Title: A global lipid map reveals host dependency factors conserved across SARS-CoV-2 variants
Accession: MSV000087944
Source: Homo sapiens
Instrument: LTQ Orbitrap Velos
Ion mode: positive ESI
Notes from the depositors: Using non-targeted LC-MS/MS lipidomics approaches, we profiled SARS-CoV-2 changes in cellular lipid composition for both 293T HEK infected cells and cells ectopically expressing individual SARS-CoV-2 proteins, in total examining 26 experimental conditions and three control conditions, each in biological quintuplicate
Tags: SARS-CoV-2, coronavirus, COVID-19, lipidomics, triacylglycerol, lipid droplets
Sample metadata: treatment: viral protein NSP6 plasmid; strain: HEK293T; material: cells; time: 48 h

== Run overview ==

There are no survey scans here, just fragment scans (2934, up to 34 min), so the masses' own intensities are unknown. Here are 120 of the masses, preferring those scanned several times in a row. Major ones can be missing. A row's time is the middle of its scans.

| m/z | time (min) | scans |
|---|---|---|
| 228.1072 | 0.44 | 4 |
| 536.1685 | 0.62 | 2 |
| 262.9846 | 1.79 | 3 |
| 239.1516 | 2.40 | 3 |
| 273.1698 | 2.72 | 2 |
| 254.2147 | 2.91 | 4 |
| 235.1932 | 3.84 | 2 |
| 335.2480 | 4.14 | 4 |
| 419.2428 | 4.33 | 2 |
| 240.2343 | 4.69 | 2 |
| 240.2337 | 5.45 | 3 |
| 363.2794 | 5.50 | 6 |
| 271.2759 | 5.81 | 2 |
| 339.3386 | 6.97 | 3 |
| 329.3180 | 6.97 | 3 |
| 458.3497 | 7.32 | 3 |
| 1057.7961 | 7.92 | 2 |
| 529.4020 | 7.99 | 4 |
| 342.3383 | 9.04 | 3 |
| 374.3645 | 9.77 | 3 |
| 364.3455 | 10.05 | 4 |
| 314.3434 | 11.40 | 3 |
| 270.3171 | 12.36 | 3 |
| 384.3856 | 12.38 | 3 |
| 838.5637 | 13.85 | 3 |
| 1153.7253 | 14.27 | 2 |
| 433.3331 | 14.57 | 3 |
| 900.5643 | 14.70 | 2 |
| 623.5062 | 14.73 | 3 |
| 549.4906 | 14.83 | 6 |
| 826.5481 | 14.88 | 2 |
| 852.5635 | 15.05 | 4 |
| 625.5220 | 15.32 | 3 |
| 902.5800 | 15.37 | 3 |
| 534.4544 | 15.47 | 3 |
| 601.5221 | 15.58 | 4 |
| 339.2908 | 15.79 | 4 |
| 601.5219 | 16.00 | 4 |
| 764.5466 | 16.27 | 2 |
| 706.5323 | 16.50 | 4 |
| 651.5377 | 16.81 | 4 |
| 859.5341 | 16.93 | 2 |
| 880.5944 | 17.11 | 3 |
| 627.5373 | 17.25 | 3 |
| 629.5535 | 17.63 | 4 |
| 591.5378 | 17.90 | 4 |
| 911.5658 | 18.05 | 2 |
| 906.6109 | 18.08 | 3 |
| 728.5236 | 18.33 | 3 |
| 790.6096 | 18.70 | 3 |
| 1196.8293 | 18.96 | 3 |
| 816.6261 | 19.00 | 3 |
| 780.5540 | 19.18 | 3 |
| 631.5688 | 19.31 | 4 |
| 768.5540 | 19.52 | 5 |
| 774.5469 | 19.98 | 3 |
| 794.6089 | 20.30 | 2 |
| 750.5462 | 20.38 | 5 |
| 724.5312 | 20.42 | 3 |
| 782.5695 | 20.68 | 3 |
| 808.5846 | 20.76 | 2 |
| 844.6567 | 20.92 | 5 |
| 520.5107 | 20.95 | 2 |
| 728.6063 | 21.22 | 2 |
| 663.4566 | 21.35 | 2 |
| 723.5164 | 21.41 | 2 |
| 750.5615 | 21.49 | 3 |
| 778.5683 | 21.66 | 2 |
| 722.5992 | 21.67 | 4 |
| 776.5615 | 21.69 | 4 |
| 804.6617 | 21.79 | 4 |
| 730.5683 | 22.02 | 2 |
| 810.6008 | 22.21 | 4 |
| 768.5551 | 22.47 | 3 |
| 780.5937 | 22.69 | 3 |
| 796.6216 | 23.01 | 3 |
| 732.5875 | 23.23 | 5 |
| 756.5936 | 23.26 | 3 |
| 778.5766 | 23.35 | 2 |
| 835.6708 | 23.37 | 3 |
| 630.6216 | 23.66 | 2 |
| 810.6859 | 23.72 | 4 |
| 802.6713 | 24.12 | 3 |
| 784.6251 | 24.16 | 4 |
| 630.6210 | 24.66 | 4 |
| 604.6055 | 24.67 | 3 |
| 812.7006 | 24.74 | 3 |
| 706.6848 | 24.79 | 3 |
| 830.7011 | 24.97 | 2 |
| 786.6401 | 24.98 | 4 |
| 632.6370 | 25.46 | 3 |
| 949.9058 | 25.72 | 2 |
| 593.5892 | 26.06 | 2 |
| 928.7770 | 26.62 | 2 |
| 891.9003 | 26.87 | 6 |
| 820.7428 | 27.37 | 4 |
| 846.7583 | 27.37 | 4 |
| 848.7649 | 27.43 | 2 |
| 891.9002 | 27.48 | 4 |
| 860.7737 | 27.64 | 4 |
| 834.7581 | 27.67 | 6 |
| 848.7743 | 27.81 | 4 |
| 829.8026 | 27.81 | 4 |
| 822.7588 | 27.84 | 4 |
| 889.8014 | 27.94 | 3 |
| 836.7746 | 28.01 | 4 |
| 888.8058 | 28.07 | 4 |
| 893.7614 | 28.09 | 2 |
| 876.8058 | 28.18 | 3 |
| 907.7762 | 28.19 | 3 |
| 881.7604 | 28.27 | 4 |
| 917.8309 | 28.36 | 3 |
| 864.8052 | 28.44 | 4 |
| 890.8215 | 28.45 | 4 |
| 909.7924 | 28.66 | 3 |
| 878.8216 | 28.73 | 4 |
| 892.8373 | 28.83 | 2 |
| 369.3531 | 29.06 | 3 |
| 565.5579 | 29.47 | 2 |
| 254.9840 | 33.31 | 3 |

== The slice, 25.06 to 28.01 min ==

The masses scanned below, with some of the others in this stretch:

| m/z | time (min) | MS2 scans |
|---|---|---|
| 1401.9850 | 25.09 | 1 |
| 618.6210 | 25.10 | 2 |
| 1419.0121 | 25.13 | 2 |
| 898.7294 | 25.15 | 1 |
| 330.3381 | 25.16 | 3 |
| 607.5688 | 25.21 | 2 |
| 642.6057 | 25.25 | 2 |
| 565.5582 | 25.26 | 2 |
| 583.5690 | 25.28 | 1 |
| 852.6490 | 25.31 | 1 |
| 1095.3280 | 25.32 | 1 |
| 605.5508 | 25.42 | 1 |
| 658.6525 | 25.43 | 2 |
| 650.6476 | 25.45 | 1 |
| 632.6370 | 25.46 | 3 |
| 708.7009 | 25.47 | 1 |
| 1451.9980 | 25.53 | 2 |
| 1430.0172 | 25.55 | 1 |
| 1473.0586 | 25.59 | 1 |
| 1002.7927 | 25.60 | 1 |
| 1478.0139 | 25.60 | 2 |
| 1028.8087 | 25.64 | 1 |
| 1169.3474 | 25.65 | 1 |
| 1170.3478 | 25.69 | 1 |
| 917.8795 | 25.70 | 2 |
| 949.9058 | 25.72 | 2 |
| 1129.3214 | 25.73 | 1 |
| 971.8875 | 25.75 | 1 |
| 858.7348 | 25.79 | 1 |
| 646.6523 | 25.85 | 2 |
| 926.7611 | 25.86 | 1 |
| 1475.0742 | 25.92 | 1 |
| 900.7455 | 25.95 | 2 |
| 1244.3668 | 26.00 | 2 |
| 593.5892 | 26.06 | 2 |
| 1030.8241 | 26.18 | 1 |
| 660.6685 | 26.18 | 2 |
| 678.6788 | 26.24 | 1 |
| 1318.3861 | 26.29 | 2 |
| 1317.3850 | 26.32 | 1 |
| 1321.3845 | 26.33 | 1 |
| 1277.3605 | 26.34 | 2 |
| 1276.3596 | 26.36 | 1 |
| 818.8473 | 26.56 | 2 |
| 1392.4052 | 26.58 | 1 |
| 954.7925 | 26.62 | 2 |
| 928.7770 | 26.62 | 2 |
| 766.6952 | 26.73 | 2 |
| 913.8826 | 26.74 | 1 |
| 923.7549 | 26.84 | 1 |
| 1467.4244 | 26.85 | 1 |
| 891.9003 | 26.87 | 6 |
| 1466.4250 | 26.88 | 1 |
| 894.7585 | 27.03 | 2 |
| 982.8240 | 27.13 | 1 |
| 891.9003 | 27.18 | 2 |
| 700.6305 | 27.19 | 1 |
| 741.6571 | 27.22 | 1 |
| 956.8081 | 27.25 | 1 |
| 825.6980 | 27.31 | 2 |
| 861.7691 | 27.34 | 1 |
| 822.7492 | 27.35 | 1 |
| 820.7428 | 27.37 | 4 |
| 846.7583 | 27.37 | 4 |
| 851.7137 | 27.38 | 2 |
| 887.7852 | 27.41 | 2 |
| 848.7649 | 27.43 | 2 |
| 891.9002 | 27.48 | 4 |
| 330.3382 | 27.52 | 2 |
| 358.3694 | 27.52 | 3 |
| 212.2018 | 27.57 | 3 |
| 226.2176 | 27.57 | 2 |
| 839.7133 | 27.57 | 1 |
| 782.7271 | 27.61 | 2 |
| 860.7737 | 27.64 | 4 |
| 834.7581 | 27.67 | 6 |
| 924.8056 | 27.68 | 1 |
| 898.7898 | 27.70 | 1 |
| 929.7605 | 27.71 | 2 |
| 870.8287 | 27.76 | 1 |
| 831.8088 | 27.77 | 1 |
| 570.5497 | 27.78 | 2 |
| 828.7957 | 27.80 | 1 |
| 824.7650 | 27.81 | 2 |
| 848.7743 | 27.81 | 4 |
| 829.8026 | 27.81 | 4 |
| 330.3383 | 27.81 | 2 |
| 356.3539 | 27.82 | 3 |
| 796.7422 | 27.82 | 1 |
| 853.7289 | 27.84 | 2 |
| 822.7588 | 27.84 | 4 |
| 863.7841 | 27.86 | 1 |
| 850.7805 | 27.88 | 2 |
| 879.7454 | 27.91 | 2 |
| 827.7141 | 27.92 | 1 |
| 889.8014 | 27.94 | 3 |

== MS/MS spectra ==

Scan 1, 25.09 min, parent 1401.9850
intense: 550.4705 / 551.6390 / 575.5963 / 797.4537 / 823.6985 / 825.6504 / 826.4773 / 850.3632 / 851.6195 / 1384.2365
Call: Ion formula probably C77H143O17P2+. Another ion of the same compound would help confirm this. Some main peaks are unassigned, so the spectrum may be mixed.

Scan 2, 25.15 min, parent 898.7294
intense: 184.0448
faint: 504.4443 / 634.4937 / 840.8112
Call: Ion formula probably C52H101NO8P+. (p = 0.51).
Assigned peaks:
- m/z 504.4443 C32H58NO3+

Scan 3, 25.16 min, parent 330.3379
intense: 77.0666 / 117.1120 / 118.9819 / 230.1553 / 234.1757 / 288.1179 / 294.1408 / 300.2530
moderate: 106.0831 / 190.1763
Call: Ion formula probably C20H44NO2+. Some main peaks are unassigned, so the spectrum may be mixed.

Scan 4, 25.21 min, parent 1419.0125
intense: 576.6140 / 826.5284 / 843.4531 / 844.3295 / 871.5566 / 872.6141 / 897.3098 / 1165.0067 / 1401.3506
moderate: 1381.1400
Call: Ion formula probably C77H146NO17P2+. Some main peaks are unassigned, so the spectrum may be mixed.

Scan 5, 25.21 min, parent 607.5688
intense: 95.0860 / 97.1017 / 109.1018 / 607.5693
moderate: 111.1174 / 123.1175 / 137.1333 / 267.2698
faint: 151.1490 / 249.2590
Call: Composition C39H75O4+; not identified further. (p = 1.00).
Assigned peaks:
- m/z 95.0860 C7H11+
- m/z 97.1017 C7H13+
- m/z 109.1018 C8H13+
- m/z 111.1174 C8H15+
- m/z 123.1175 C9H15+
- m/z 137.1333 C10H17+
- m/z 151.1490 C11H19+
- m/z 249.2590 C18H33+
- m/z 267.2698 C18H35O+
- m/z 607.5693 C39H75O4+ precursor

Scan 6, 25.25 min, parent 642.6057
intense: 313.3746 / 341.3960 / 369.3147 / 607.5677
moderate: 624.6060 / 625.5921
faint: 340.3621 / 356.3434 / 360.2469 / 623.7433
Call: Ion C39H80NO5+, likely [M+NH4]+ of C39H76O5; structure open.

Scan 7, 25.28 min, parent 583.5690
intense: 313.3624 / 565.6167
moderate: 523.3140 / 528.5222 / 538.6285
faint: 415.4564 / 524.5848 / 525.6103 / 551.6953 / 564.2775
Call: Composition C37H75O4+; not identified further. A better scan would help confirm this. Some main peaks are unassigned, so the spectrum may be mixed.

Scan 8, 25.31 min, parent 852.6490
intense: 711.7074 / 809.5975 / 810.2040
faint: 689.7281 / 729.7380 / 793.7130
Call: Composition C47H92NNaO8P+; not identified further. A better scan would help confirm this. Some main peaks are unassigned, so the spectrum may be mixed.

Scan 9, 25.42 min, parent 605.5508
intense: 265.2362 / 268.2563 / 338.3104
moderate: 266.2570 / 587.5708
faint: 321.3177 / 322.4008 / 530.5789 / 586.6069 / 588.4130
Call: Ion formula probably C37H74NaO4+. Another ion of the same compound would help confirm this.

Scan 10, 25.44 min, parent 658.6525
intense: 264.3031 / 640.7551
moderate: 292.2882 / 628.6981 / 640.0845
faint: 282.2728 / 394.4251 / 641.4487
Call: Ion formula probably C44H84NO2+. A better scan would help confirm this. Some main peaks are unassigned, so the spectrum may be mixed.

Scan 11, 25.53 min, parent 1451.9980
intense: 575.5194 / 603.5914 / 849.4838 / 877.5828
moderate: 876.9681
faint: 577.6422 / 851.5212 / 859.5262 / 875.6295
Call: Ion formula probably C79H146NaO17P2+. A better scan would help confirm this. Some main peaks are unassigned, so the spectrum may be mixed.

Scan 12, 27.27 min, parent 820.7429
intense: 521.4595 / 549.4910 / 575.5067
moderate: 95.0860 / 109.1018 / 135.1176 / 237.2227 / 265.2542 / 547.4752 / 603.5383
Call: Level 3: TG 48:2 | C51H94O6 | [M+NH4]+. Sum composition; the individual chains are not resolved.
Assigned peaks:
- m/z 95.0860 C7H11+
- m/z 109.1018 C8H13+
- m/z 135.1176 C10H15+
- m/z 237.2227 C16H29O+
- m/z 265.2542 C18H33O+
- m/z 521.4595 C33H61O4+
- m/z 547.4752 C35H63O4+
- m/z 549.4910 C35H65O4+
- m/z 575.5067 C37H67O4+
- m/z 603.5383 C39H71O4+

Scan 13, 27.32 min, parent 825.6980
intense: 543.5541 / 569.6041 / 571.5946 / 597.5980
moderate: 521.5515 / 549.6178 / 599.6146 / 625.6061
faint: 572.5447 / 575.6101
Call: Elutes with scan 12, and the two masses fit one molecule, C51H94O6, as [M+NH4]+ there and [M+Na]+ here. So this ion is probably C51H94NaO6+.
Assigned peaks:
- m/z 543.5541 C38H71O+

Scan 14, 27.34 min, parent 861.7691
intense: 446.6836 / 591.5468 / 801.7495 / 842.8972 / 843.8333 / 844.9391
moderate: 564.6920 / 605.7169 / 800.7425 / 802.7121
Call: Composition C53H101N2O6+; not identified further. Another ion of the same compound would help confirm this.

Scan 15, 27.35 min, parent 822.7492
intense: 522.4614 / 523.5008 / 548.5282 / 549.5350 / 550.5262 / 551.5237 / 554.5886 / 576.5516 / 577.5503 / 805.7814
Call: Ion formula probably C51H98NO6+. What was isolated is the M+2 isotope of that ion.

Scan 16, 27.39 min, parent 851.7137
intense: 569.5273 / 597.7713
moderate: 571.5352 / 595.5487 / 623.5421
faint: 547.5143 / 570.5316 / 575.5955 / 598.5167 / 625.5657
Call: Composition C53H96NaO6+; not identified further. A better scan would help confirm this.

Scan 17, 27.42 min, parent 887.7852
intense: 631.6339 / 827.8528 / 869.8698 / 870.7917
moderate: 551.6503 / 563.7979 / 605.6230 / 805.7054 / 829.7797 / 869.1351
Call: Ion formula probably C55H103N2O6+. Another ion of the same compound would help confirm this.

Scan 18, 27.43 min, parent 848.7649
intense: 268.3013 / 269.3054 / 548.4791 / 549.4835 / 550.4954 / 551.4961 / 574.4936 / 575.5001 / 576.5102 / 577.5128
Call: Ion formula probably C53H100NO6+. What was isolated is the M+2 isotope of that ion.

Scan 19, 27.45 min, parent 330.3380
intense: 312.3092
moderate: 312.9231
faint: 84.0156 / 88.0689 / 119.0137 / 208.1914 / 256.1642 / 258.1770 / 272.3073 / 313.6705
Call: Ion formula probably C20H44NO2+. Some main peaks are unassigned, so the spectrum may be mixed.

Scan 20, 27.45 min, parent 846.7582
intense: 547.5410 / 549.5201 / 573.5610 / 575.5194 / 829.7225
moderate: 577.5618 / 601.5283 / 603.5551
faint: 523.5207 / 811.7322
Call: Composition C53H100NO6+; not identified further. A better scan would help confirm this.

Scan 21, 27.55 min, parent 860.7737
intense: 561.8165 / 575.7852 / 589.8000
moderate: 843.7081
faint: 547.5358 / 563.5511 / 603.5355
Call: Ion formula probably C54H102NO6+. Some main peaks are unassigned, so the spectrum may be mixed.

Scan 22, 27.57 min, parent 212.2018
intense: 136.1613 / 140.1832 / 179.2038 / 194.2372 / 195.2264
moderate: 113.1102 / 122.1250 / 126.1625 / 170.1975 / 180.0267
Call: Ion formula probably C13H26NO+. Some main peaks are unassigned, so the spectrum may be mixed.

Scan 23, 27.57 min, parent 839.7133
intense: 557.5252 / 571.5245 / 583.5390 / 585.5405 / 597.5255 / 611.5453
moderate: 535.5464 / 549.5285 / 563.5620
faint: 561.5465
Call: Ion formula probably C52H96NaO6+. Another ion of the same compound would help confirm this.

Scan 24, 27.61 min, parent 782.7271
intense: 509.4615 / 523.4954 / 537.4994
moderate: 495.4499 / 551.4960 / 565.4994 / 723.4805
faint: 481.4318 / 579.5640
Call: Composition C48H96NO6+; not identified further.

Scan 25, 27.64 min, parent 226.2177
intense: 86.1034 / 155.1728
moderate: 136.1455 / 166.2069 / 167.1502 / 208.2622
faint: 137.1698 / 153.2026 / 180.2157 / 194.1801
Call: Ion formula probably C14H28NO+. A better scan would help confirm this. Some main peaks are unassigned, so the spectrum may be mixed.

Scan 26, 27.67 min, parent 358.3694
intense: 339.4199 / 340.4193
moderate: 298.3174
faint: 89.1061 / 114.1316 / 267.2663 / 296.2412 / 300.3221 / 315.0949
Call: Ion formula probably C22H48NO2+.

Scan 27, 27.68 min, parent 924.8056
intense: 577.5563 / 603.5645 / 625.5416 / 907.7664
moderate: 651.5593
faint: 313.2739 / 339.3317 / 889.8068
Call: Ion formula probably C59H106NO6+.

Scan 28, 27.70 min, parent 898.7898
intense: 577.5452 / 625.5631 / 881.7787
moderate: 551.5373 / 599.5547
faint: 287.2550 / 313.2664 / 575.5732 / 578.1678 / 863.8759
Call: Ion formula probably C57H104NO6+.

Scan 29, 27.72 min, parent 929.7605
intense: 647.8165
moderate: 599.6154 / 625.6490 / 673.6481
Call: Composition C59H102NaO6+; not identified further. A better scan would help confirm this.

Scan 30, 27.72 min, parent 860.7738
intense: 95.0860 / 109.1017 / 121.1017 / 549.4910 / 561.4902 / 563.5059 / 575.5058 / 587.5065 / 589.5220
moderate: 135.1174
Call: [M+NH4]+ of TG 51:3, C54H98O6 (rule-based lipid annotation). Sum composition; the individual chains are not resolved.
Assigned peaks:
- m/z 95.0860 C7H11+
- m/z 109.1017 C8H13+
- m/z 121.1017 C9H13+
- m/z 135.1174 C10H15+
- m/z 549.4910 C35H65O4+
- m/z 561.4902 C36H65O4+
- m/z 563.5059 C36H67O4+
- m/z 575.5058 C37H67O4+
- m/z 587.5065 C38H67O4+
- m/z 589.5220 C38H69O4+

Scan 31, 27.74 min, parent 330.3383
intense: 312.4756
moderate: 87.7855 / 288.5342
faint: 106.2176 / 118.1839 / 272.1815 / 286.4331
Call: Composition C20H44NO2+; not identified further. Some main peaks are unassigned, so the spectrum may be mixed.

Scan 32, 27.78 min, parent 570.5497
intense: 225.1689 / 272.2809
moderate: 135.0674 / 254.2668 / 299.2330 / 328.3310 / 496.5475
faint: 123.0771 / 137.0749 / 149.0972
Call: Low-mass fragments fit 149.0972 C10H13O+, 135.0674 C6H7N4+. Formula: undetermined. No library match.

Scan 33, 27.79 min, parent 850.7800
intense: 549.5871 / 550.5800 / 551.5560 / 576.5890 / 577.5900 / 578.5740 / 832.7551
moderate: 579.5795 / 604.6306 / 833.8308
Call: Ion formula probably C53H102NO6+. What was isolated is the M+2 isotope of that ion.

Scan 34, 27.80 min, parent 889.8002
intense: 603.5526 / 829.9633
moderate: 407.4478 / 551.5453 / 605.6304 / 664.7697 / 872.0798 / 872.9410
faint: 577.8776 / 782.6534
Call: Composition C55H105N2O6+; not identified further. Another ion of the same compound would help confirm this.

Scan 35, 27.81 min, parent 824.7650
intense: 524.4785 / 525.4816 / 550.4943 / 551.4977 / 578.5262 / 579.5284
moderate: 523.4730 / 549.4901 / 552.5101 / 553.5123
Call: Ion formula probably C51H100NO6+. What was isolated is the M+2 isotope of that ion.

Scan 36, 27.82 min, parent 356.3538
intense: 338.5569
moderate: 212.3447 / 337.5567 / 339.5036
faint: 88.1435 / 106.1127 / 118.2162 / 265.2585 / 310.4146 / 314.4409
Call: Composition C22H46NO2+; not identified further. Some main peaks are unassigned, so the spectrum may be mixed.

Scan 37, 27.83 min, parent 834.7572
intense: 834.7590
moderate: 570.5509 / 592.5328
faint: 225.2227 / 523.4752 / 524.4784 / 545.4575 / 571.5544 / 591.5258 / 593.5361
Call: Ion formula probably C52H100NO6+. A better scan would help confirm this.

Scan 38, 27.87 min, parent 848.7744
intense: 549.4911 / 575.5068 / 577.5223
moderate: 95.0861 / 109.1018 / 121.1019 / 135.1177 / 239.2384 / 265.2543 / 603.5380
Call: [M+NH4]+ of TG 50:2, C53H98O6 (rule-based lipid annotation). Sum composition; the individual chains are not resolved.
Assigned peaks:
- m/z 95.0861 C7H11+
- m/z 109.1018 C8H13+
- m/z 121.1019 C9H13+
- m/z 135.1177 C10H15+
- m/z 239.2384 C16H31O+
- m/z 265.2543 C18H33O+
- m/z 549.4911 C35H65O4+
- m/z 575.5068 C37H67O4+
- m/z 577.5223 C37H69O4+
- m/z 603.5380 C39H71O4+

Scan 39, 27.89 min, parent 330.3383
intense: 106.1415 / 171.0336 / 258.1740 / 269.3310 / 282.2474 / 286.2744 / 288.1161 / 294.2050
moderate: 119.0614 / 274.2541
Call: Composition C20H44NO2+; not identified further. Some main peaks are unassigned, so the spectrum may be mixed.

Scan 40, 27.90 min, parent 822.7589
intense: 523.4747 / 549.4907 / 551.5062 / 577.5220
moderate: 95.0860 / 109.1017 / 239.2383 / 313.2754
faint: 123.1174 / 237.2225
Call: [M+NH4]+ of TG 48:1, C51H96O6 (rule-based lipid annotation). Sum composition; the individual chains are not resolved.
Assigned peaks:
- m/z 95.0860 C7H11+
- m/z 109.1017 C8H13+
- m/z 123.1174 C9H15+
- m/z 237.2225 C16H29O+
- m/z 239.2383 C16H31O+
- m/z 313.2754 C19H37O3+
- m/z 523.4747 C33H63O4+
- m/z 549.4907 C35H65O4+
- m/z 551.5062 C35H67O4+
- m/z 577.5220 C37H69O4+

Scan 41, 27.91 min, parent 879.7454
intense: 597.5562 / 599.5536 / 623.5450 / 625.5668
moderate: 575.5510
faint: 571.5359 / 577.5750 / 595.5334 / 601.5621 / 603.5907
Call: Composition C55H100NaO6+; not identified further. A better scan would help confirm this.

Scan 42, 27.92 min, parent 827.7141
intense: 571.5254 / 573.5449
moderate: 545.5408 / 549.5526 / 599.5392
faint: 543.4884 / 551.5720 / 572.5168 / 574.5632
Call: Ion formula probably C51H96NaO6+. A better scan would help confirm this.

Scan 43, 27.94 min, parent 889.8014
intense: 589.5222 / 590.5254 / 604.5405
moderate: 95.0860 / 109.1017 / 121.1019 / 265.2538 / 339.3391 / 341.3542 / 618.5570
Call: Ion formula probably C55H105N2O6+. Another ion of the same compound would help confirm this. (p = 0.76).
Assigned peaks:
- m/z 95.0860 C7H11+
- m/z 109.1017 C8H13+
- m/z 121.1019 C9H13+
- m/z 265.2538 C18H33O+
- m/z 339.3391 C21H43N2O+
- m/z 341.3542 C21H45N2O+
- m/z 589.5222 C38H69O4+

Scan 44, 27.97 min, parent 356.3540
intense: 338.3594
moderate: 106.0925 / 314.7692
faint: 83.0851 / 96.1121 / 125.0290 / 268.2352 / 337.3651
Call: Composition C22H46NO2+; not identified further. Some main peaks are unassigned, so the spectrum may be mixed.

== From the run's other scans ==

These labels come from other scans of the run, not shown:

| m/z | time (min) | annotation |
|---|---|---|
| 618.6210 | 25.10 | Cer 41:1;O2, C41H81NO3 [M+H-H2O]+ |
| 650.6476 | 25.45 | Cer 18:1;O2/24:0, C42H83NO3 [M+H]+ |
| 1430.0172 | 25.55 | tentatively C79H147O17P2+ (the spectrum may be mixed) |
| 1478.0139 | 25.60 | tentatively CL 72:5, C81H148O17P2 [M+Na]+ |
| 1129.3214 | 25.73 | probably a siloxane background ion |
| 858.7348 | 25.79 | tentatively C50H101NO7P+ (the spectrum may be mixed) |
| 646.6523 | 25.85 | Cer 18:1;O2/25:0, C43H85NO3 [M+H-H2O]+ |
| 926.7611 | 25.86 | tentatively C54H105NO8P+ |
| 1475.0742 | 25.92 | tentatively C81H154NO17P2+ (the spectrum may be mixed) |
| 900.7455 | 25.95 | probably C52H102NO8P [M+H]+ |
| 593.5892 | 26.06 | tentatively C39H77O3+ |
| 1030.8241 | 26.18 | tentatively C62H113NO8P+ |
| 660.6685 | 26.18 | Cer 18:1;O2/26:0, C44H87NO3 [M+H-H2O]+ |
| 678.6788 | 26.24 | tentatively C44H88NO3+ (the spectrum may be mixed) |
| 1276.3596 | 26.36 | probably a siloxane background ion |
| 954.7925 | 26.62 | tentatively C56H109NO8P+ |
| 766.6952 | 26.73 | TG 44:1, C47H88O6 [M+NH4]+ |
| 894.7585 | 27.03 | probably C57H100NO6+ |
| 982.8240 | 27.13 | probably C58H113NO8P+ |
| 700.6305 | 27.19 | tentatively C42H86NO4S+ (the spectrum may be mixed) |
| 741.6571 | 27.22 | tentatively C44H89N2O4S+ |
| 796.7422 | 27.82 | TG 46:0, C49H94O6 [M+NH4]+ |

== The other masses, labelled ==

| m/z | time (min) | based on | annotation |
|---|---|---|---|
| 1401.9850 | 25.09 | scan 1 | tentatively C77H143O17P2+ (the spectrum may be mixed) |
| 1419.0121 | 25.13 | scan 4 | tentatively C77H146NO17P2+ (the spectrum may be mixed) |
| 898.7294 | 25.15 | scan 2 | tentatively C52H101NO8P+ |
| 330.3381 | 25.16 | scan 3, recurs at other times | tentatively C20H44NO2+ (the spectrum may be mixed) (perhaps background, or a peak's tail) |
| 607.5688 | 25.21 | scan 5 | C39H75O4+ |
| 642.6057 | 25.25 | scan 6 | probably C39H76O5 [M+NH4]+ |
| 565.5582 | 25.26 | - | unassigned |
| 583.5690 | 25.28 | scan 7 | probably C37H75O4+ (the spectrum may be mixed) |
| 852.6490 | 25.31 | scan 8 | probably C47H92NNaO8P+ (the spectrum may be mixed) |
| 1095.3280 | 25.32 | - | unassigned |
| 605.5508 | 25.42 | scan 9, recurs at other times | tentatively C37H74NaO4+ (perhaps background, or a peak's tail) |
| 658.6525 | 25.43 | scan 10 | tentatively C44H84NO2+ (the spectrum may be mixed) |
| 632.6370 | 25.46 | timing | probably [M+H-H2O]+ of the molecule that gives 650.6476 (Cer 18:1;O2/24:0) |
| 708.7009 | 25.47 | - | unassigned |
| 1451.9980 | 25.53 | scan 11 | tentatively C79H146NaO17P2+ (the spectrum may be mixed) |
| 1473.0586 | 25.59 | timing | probably [M+NH4]+ of the molecule that gives 1478.0139 (tentatively CL 72:5) |
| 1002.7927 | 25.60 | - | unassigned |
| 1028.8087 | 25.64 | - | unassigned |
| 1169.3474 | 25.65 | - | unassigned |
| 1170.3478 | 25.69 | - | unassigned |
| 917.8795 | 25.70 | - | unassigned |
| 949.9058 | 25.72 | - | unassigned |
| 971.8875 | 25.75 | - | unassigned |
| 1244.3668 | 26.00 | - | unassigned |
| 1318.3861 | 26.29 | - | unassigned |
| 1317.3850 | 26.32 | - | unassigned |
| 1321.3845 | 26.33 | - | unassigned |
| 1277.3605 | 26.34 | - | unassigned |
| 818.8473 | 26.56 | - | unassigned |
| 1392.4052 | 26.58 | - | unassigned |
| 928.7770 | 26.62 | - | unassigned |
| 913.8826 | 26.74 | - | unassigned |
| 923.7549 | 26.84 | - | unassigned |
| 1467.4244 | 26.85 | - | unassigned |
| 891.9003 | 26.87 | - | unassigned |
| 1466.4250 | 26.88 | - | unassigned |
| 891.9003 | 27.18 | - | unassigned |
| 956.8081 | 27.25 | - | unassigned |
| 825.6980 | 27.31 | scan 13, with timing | probably [M+Na]+ of the molecule that gives 820.7428 (TG 48:2) |
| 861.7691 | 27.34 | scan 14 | probably C53H101N2O6+ |
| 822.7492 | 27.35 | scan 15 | perhaps an isotope peak of C51H98NO6+ |
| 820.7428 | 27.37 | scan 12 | TG 48:2, C51H94O6 [M+NH4]+ |
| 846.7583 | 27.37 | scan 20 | probably C53H100NO6+ |
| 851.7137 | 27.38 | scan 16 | probably C53H96NaO6+ |
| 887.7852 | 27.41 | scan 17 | tentatively C55H103N2O6+ |
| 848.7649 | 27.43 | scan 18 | perhaps an isotope peak of C53H100NO6+ |
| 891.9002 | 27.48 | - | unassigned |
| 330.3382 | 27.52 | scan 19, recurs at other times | tentatively C20H44NO2+ (the spectrum may be mixed) (perhaps background, or a peak's tail) |
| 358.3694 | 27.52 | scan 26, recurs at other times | tentatively C22H48NO2+ (perhaps background, or a peak's tail) |
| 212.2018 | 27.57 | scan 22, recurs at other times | tentatively C13H26NO+ (the spectrum may be mixed) (perhaps background, or a peak's tail) |
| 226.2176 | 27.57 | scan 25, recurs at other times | tentatively C14H28NO+ (the spectrum may be mixed) (perhaps background, or a peak's tail) |
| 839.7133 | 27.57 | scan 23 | tentatively C52H96NaO6+ |
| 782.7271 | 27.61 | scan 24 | probably C48H96NO6+ |
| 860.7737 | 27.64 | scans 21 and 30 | TG 51:3, C54H98O6 [M+NH4]+ |
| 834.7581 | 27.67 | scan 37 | tentatively C52H100NO6+ |
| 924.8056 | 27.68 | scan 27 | tentatively C59H106NO6+ |
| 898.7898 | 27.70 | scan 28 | tentatively C57H104NO6+ |
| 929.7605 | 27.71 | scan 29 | probably C59H102NaO6+ |
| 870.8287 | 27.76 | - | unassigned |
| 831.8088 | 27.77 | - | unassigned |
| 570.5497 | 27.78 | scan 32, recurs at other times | unassigned (perhaps background, or a peak's tail) |
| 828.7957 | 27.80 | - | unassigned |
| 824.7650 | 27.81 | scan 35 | perhaps an isotope peak of C51H100NO6+ |
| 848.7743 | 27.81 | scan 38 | TG 50:2, C53H98O6 [M+NH4]+ |
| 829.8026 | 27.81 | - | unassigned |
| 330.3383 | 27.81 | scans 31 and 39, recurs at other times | probably C20H44NO2+ (the spectrum may be mixed) (perhaps background, or a peak's tail) |
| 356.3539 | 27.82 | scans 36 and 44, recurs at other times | probably C22H46NO2+ (the spectrum may be mixed) (perhaps background, or a peak's tail) |
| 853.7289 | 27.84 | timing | probably [M+Na]+ of the molecule that gives 848.7743 (TG 50:2) |
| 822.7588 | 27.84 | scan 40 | TG 48:1, C51H96O6 [M+NH4]+ |
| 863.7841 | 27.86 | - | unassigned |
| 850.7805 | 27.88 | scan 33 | perhaps an isotope peak of C53H102NO6+ |
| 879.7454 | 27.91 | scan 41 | probably C55H100NaO6+ |
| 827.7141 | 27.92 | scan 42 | tentatively C51H96NaO6+ |
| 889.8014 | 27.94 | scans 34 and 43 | probably C55H105N2O6+ |

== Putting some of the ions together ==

- At 25.45 min, 2 masses probably come from one molecule, Cer 18:1;O2/24:0 (C42H83NO3): 650.6476 [M+H]+ and 632.6370 [M+H-H2O]+.
- At 25.60 min, 2 masses probably come from one molecule, tentatively CL 72:5 (C81H148O17P2): 1478.0139 [M+Na]+ and 1473.0586 [M+NH4]+.
- At 27.37 min, 2 masses probably come from one molecule, TG 48:2 (C51H94O6): 820.7428 [M+NH4]+ and 825.6980 [M+Na]+.
- At 27.81 min, 2 masses probably come from one molecule, TG 50:2 (C53H98O6): 848.7743 [M+NH4]+ and 853.7289 [M+Na]+.